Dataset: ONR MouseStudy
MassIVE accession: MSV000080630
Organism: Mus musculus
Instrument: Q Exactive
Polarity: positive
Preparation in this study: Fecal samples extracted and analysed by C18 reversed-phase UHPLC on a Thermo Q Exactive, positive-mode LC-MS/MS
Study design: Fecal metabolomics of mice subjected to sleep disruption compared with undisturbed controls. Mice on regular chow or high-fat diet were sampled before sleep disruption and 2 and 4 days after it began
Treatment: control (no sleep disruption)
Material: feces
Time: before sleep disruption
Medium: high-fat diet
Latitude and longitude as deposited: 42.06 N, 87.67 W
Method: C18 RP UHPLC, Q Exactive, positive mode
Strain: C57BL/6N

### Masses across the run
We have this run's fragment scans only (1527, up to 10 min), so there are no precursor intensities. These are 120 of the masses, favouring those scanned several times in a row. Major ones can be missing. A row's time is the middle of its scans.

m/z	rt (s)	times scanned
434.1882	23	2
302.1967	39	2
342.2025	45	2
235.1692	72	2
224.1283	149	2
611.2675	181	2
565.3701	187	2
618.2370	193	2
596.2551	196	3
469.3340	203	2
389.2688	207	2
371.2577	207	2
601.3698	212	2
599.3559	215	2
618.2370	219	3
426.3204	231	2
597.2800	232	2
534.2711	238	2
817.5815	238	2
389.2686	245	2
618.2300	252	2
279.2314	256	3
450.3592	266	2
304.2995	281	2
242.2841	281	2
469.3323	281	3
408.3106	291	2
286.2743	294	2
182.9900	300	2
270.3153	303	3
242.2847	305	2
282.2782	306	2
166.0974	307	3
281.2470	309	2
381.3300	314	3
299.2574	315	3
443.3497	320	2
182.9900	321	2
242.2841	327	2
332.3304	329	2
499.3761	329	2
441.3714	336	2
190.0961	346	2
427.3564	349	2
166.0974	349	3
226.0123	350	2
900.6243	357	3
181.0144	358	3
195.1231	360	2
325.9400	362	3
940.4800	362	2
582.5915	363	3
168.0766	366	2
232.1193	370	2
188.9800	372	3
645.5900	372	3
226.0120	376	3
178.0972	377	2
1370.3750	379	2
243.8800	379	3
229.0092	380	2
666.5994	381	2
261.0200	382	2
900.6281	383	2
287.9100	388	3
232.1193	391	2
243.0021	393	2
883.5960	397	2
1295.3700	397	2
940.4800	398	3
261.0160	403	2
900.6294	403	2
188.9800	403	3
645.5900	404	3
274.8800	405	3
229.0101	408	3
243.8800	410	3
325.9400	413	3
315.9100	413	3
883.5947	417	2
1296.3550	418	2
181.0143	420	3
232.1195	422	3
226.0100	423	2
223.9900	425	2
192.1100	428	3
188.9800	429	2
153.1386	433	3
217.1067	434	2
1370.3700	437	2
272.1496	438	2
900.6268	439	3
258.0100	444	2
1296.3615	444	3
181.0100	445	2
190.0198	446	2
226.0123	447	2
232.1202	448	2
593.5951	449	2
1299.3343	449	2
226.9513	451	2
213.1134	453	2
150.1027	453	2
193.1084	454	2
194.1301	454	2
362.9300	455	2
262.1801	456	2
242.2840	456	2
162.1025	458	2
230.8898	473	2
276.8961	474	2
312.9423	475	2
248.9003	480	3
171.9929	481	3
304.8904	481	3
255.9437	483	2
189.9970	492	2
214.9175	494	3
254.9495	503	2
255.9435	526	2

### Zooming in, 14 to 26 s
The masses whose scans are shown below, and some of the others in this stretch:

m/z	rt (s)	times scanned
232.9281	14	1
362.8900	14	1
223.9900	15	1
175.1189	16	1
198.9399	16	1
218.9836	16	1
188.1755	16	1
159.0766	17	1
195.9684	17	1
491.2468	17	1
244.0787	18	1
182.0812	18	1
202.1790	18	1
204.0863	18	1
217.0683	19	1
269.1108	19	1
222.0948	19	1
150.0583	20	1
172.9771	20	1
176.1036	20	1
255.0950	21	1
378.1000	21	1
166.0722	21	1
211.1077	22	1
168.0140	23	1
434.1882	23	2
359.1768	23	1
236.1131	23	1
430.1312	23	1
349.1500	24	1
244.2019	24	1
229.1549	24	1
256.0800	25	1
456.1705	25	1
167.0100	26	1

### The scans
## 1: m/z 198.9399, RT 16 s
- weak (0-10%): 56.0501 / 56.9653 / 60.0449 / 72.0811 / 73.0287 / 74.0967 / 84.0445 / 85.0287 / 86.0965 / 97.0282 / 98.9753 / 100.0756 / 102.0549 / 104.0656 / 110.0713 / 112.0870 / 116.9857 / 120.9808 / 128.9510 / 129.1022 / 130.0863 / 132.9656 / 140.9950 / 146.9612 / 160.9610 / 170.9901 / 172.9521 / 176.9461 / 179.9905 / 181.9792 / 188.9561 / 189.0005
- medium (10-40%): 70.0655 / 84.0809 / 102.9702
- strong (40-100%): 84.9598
No confident formula. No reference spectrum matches.

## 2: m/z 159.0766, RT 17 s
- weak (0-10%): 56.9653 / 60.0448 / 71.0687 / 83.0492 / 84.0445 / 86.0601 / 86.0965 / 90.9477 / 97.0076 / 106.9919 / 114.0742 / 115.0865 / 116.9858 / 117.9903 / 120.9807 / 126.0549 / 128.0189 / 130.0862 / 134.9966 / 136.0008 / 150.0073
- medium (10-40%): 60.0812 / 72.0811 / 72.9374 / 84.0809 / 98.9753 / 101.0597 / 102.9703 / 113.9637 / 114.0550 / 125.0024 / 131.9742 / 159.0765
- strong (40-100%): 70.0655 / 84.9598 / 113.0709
Ion C6H11N2O3+, likely [M+H]+ of C6H10N2O3; structure open.
Peak assignments:
- 159.0765 = precursor
- 115.0865 = C5H11N2O+ loss of CO2
- 114.0550 = C5H8NO2+ loss of CH3NO
- 113.0709 = C5H9N2O+ loss of CH2O2
- 101.0597 = C5H9O2+ loss of CH2N2O
- 86.0601 = C4H8NO+ loss of C2H3NO2
- 84.0809 = C5H10N+ loss of CHNO3
- 84.0445 = C4H6NO+ loss of C2H5NO2
- 83.0492 = C5H7O+ loss of CH4N2O2
- 72.0811 = C4H10N+ loss of C2HNO3
- 70.0655 = C4H8N+ loss of C2H3NO3
- 60.0812 = C3H10N+ loss of C3HNO3
- 60.0448 = C2H6NO+ loss of C4H5NO2

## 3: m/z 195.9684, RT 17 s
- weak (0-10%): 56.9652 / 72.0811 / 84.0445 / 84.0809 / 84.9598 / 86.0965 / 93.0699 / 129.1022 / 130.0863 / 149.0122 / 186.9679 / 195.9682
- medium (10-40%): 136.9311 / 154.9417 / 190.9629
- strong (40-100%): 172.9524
Reads as inorganic or metal-containing ion.

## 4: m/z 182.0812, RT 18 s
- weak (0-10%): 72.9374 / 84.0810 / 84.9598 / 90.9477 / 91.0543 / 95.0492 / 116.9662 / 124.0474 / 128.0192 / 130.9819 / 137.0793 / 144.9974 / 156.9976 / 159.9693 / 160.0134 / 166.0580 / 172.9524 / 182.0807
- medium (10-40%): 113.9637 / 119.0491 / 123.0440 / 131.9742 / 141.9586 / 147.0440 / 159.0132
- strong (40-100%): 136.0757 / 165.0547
Best structure, with high confidence: Tyrosine, NC(Cc1ccc(O)cc1)C(=O)O (C9H11NO3, [M+H]+).
Peak assignments:
- 182.0807 = precursor
- 165.0547 = C9H9O3+ loss of NH3
- 147.0440 = C9H7O2+ loss of H2O + NH3
- 136.0757 = C8H10NO+ tyrosine immonium
- 123.0440 = C7H7O2+ loss of C2H5NO
- 119.0491 = C8H7O+ loss of CH5NO2
- 91.0543 = C7H7+ benzyl/tropylium
Ranked candidates for C9H11NO3 [M+H]+:
- Tyrosine, NC(Cc1ccc(O)cc1)C(=O)O, p=92%
- other, p=8%

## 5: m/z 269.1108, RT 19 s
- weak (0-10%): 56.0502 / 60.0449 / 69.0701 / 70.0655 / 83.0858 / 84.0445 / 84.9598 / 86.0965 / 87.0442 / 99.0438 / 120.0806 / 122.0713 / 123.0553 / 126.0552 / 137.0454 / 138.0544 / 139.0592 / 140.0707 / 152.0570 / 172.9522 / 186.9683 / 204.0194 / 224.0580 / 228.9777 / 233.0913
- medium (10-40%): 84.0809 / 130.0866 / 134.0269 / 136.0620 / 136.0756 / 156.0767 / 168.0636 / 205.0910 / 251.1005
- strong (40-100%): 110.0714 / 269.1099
Ion C10H18N2NaO5+, likely [M+Na]+ of C10H18N2O5; structure open. Another ion of the same compound would help confirm this.
Peak assignments:
- 269.1099 = precursor
- 251.1005 = C10H16N2NaO4+ loss of H2O
- 168.0636 = C6H11NNaO3+ loss of C4H7NO2
- 152.0570 = C7H8N2O2+•
- 140.0707 = C7H10NO2+ loss of C3H8NNaO3
- 139.0592 = C4H11O5+ loss of C6H7N2Na
- 138.0544 = C7H8NO2+
- 137.0454 = C4H9O5+ loss of C6H9N2Na
- 136.0756 = C8H10NO+
- 130.0866 = C6H12NO2+ loss of C4H6NNaO3
- 126.0552 = C6H8NO2+ loss of C4H10NNaO3
- 123.0553 = C6H7N2O+
- 120.0806 = C8H10N+
- 99.0438 = C5H7O2+ loss of C5H11N2NaO3
- 87.0442 = C4H7O2+ loss of C6H11N2NaO3
- 86.0965 = C5H12N+ loss of C5H6NNaO5
- 84.0809 = C5H10N+ loss of C5H8NNaO5
- 84.0445 = C4H6NO+ loss of C6H12NNaO4
- 83.0858 = C6H11+ loss of C4H7N2NaO5
- 70.0655 = C4H8N+ loss of C6H10NNaO5
- 69.0701 = C5H9+
- 60.0449 = C2H6NO+
- 56.0502 = C3H6N+

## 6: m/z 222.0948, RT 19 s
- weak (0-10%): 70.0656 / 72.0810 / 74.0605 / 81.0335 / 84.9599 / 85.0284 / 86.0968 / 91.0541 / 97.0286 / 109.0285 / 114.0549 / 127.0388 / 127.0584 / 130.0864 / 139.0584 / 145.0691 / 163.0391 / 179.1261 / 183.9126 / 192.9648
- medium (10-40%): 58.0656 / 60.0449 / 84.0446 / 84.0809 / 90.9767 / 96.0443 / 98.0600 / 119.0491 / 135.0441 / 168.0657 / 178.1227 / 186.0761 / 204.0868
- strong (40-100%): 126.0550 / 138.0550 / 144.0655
Low-mass fragments fit 91.0541 C7H7+, 84.0809 C5H10N+, 84.0446 C4H6NO+, 70.0656 C4H8N+, 60.0449 C2H6NO+, 58.0656 C3H8N+. Commonly read as 84.0446 (glutamate or glutamine fragment), though other structures fit. No confident formula. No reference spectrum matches.

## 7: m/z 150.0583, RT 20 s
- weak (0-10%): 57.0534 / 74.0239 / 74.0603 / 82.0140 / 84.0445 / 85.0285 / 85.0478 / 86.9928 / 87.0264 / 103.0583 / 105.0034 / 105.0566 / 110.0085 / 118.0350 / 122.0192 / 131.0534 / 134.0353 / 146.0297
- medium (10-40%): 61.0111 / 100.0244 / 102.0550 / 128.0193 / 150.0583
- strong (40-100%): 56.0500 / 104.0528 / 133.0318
[M+H]+ of Methionine (C5H11NO2S); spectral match. CSCCC(N)C(=O)O.
Peak assignments:
- 150.0583 = precursor
- 133.0318 = C5H9O2S+ loss of NH3
- 104.0528 = C4H10NS+ loss of CH2O2
- 102.0550 = C4H8NO2+ loss of CH4S
- 87.0264 = C4H7S+ loss of CH5NO2
- 85.0285 = C4H5O2+
- 84.0445 = C4H6NO+
- 74.0603 = C3H8NO+ loss of C2H4OS
- 74.0239 = C2H4NO2+ loss of C3H8S
- 61.0111 = C2H5S+ loss of C3H7NO2
- 56.0500 = C3H6N+ loss of C2H6O2S

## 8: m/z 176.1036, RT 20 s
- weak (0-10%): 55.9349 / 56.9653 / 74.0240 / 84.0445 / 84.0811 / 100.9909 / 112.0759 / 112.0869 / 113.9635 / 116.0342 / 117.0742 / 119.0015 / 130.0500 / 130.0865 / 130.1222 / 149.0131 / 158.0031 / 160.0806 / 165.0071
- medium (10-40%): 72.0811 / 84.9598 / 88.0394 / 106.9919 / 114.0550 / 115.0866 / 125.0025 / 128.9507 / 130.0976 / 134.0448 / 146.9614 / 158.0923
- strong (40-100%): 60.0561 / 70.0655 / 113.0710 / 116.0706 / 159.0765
[M+H]+ of C6H13N3O3, probably Citrulline, NC(=O)NCCCC(N)C(=O)O. Likely class: Carboxylic acids and derivatives.
Peak assignments:
- 159.0765 = C6H11N2O3+ loss of NH3
- 158.0923 = C6H12N3O2+ loss of H2O
- 130.0976 = C5H12N3O+ loss of CH2O2
- 130.0500 = C5H8NO3+ loss of CH6N2
- 116.0706 = C5H10NO2+ (piece *CCCC(N)C(=O)O)
- 116.0342 = C4H6NO3+ loss of C2H8N2
- 115.0866 = C5H11N2O+ loss of CH3NO2
- 114.0550 = C5H8NO2+ loss of CH6N2O
- 113.0710 = C5H9N2O+ loss of CH5NO2
- 112.0869 = C5H10N3+ loss of CH2O2 + H2O
- 88.0394 = C3H6NO2+ loss of C3H8N2O
- 84.0811 = C5H10N+ loss of CH4N2O3
- 84.0445 = C4H6NO+ loss of C2H8N2O2
- 74.0240 = C2H4NO2+ loss of C4H10N2O
- 72.0811 = C4H10N+ loss of C2H4N2O3
- 70.0655 = C4H8N+ loss of C2H6N2O3
Ranked candidates for C6H13N3O3 [M+H]+:
- Citrulline, NC(=O)NCCCC(N)C(=O)O, p=87%
- other, p=13%

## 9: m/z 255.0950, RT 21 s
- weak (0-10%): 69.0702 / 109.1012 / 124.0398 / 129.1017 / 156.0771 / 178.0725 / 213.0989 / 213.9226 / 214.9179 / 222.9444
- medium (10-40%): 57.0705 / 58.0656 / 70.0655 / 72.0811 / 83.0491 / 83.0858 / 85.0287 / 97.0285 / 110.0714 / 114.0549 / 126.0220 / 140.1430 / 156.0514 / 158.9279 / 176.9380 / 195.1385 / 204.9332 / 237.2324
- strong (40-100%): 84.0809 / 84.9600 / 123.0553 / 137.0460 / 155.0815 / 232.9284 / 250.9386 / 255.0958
Ion formula C9H16N2NaO5+; adduct and structure open. Another ion of the same compound would help confirm this.

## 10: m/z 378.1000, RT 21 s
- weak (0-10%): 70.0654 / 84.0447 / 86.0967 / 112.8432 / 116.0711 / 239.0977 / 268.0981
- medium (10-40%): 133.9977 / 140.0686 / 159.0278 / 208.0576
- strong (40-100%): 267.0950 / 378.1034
Low-mass fragments fit 116.0711 C5H10NO2+, 84.0447 C4H6NO+, 70.0654 C4H8N+. No confident formula. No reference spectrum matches.

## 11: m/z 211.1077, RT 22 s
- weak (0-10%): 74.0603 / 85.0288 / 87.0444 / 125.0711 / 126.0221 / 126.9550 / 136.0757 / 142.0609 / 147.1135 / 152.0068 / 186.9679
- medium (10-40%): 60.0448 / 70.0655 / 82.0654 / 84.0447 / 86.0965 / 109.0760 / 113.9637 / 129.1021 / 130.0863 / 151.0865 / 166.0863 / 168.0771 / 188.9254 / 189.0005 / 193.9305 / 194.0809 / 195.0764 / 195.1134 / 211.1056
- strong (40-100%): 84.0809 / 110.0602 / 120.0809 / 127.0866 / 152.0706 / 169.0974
Ion C10H15N2O3+, likely [M+H]+ of C10H14N2O3; structure open.
Peak assignments:
- 211.1056 = precursor
- 195.0764 = C9H11N2O3+ loss of CH4
- 194.0809 = C10H12NO3+ loss of NH3
- 169.0974 = C8H13N2O2+ loss of C2H2O
- 168.0771 = C9H12O3+•
- 166.0863 = C9H12NO2+ loss of CH3NO
- 152.0706 = C8H10NO2+ loss of C2H5NO
- 151.0865 = C8H11N2O+ loss of C2H4O2
- 136.0757 = C8H10NO+ loss of C2H5NO2
- 130.0863 = C6H12NO2+ loss of C4H3NO
- 129.1021 = C6H13N2O+ loss of C4H2O2
- 127.0866 = C6H11N2O+ loss of C4H4O2
- 125.0711 = C6H9N2O+ loss of C4H6O2
- 120.0809 = C8H10N+ loss of C2H5NO3
- 110.0602 = C6H8NO+ loss of C4H7NO2
- 109.0760 = C6H9N2+ loss of C4H6O3
- 87.0444 = C4H7O2+ loss of C6H8N2O
- 86.0965 = C5H12N+ loss of C5H3NO3
- 85.0288 = C4H5O2+ loss of C6H10N2O
- 84.0809 = C5H10N+ loss of C5H5NO3
- 84.0447 = C4H6NO+ loss of C6H9NO2
- 82.0654 = C5H8N+ loss of C5H7NO3
- 74.0603 = C3H8NO+ loss of C7H7NO2
- 70.0655 = C4H8N+ loss of C6H7NO3
- 60.0448 = C2H6NO+ loss of C8H9NO2

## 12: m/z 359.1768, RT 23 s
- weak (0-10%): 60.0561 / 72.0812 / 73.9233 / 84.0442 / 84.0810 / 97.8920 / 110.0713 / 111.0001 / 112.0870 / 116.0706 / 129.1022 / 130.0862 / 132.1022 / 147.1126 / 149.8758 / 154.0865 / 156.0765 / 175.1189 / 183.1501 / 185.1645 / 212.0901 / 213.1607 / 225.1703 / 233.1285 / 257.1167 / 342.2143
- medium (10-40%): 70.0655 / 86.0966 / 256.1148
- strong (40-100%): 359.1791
Low-mass fragments fit 147.1126 C6H15N2O2+, 116.0706 C5H10NO2+, 86.0966 C5H12N+, 84.0810 C5H10N+, 84.0442 C4H6NO+, 72.0812 C4H10N+, 70.0655 C4H8N+. Commonly read as 86.0966 (leucine or isoleucine immonium), 84.0810 (lysine or pipecolate immonium), 70.0655 (proline immonium), though other structures fit. No confident formula. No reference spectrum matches.

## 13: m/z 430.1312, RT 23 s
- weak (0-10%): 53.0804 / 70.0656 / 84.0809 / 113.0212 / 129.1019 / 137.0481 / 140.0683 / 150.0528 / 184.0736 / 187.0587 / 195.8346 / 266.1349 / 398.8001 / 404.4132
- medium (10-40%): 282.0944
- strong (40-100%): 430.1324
Low-mass fragments fit 84.0809 C5H10N+, 70.0656 C4H8N+. Commonly read as 84.0809 (lysine or pipecolate immonium), 70.0656 (proline immonium), though other structures fit. No confident formula. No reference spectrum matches.

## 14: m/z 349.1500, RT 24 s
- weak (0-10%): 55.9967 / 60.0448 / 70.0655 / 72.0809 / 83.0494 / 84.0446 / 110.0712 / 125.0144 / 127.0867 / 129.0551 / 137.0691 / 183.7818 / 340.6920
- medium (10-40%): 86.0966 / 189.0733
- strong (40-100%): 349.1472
Low-mass fragments fit 129.0551 C6H9O3+, 86.0966 C5H12N+, 84.0446 C4H6NO+, 72.0809 C4H10N+, 70.0655 C4H8N+, 60.0448 C2H6NO+. Commonly read as 86.0966 (leucine or isoleucine immonium), 84.0446 (glutamate or glutamine fragment), 70.0655 (proline immonium), though other structures fit. Tentative formulas, best first: C16H21N4O5+, score 0.27. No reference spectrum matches.

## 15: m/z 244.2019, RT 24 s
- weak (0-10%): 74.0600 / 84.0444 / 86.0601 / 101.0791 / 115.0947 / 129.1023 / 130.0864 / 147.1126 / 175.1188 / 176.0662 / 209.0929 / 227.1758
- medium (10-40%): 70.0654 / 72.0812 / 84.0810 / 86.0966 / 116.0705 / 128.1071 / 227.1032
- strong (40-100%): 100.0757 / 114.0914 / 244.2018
Ion formula C12H26N3O2+; adduct and structure open.
Peak assignments:
- 244.2018 = precursor
- 147.1126 = C6H15N2O2+ loss of C6H11N
- 130.0864 = C6H12NO2+ loss of C6H14N2
- 129.1023 = C6H13N2O+ loss of C6H13NO
- 128.1071 = C7H14NO+ loss of C5H12N2O
- 116.0705 = C5H10NO2+ loss of C7H16N2
- 114.0914 = C6H12NO+ loss of C6H14N2O
- 100.0757 = C5H10NO+ loss of C7H16N2O
- 86.0966 = C5H12N+ loss of C7H14N2O2
- 84.0810 = C5H10N+ loss of C7H16N2O2
- 84.0444 = C4H6NO+ loss of C8H20N2O
- 72.0812 = C4H10N+ loss of C8H16N2O2
- 70.0654 = C4H8N+ loss of C8H18N2O2

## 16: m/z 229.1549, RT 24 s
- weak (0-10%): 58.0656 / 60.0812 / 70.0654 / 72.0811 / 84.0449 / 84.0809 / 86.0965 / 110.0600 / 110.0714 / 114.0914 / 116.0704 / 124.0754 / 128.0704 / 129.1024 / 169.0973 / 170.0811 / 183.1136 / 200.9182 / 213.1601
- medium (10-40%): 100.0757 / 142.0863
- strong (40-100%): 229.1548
Ion formula C11H21N2O3+; adduct and structure open.
Peak assignments:
- 229.1548 = precursor
- 170.0811 = C8H12NO3+ loss of C3H9N
- 142.0863 = C7H12NO2+ loss of C4H9NO
- 129.1024 = C6H13N2O+ loss of C5H8O2
- 114.0914 = C6H12NO+ loss of C5H9NO2
- 100.0757 = C5H10NO+ loss of C6H11NO2
- 86.0965 = C5H12N+ loss of C6H9NO3
- 84.0809 = C5H10N+ loss of C6H11NO3
- 72.0811 = C4H10N+ loss of C7H11NO3
- 70.0654 = C4H8N+ loss of C7H13NO3
- 60.0812 = C3H10N+ loss of C8H11NO3

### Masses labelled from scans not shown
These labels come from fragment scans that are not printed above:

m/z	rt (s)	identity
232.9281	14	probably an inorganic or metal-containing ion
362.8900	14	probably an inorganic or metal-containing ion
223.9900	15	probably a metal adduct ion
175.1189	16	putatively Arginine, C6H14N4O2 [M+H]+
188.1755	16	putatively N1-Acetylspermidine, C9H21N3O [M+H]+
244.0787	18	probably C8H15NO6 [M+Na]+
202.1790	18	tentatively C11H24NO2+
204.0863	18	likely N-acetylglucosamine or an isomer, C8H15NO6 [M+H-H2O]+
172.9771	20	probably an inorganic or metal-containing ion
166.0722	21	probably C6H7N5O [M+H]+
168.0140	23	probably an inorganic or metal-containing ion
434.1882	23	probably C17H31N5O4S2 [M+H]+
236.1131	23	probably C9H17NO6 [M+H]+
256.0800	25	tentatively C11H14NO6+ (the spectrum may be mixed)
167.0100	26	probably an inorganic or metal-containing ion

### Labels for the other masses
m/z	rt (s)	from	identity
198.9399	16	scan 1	unknown
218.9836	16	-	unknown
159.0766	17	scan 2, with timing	probably [M+H-NH3]+ of the molecule that gives 176.1036 (likely Citrulline)
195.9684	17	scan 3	probably an inorganic or metal-containing ion
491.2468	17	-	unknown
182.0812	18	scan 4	Tyrosine, C9H11NO3 [M+H]+
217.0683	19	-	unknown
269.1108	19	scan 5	probably C10H18N2O5 [M+Na]+
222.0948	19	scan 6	unknown
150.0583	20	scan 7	putatively Methionine, C5H11NO2S [M+H]+
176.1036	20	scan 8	likely Citrulline, C6H13N3O3 [M+H]+
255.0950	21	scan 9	probably C9H16N2NaO5+
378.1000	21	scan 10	unknown
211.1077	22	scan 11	probably C10H14N2O3 [M+H]+
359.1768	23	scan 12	unknown
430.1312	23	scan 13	unknown
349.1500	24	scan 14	unknown
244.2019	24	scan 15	C12H26N3O2+
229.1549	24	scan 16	C11H21N2O3+
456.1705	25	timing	probably [M+Na]+ of the molecule that gives 434.1882 (C17H31N5O4S2)

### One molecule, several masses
- At 20 s, 2 masses probably come from one molecule, likely Citrulline (C6H13N3O3): 176.1036 [M+H]+ and 159.0766 [M+H-NH3]+.
- At 23 s, 2 masses probably come from one molecule, C17H31N5O4S2: 434.1882 [M+H]+ and 456.1705 [M+Na]+.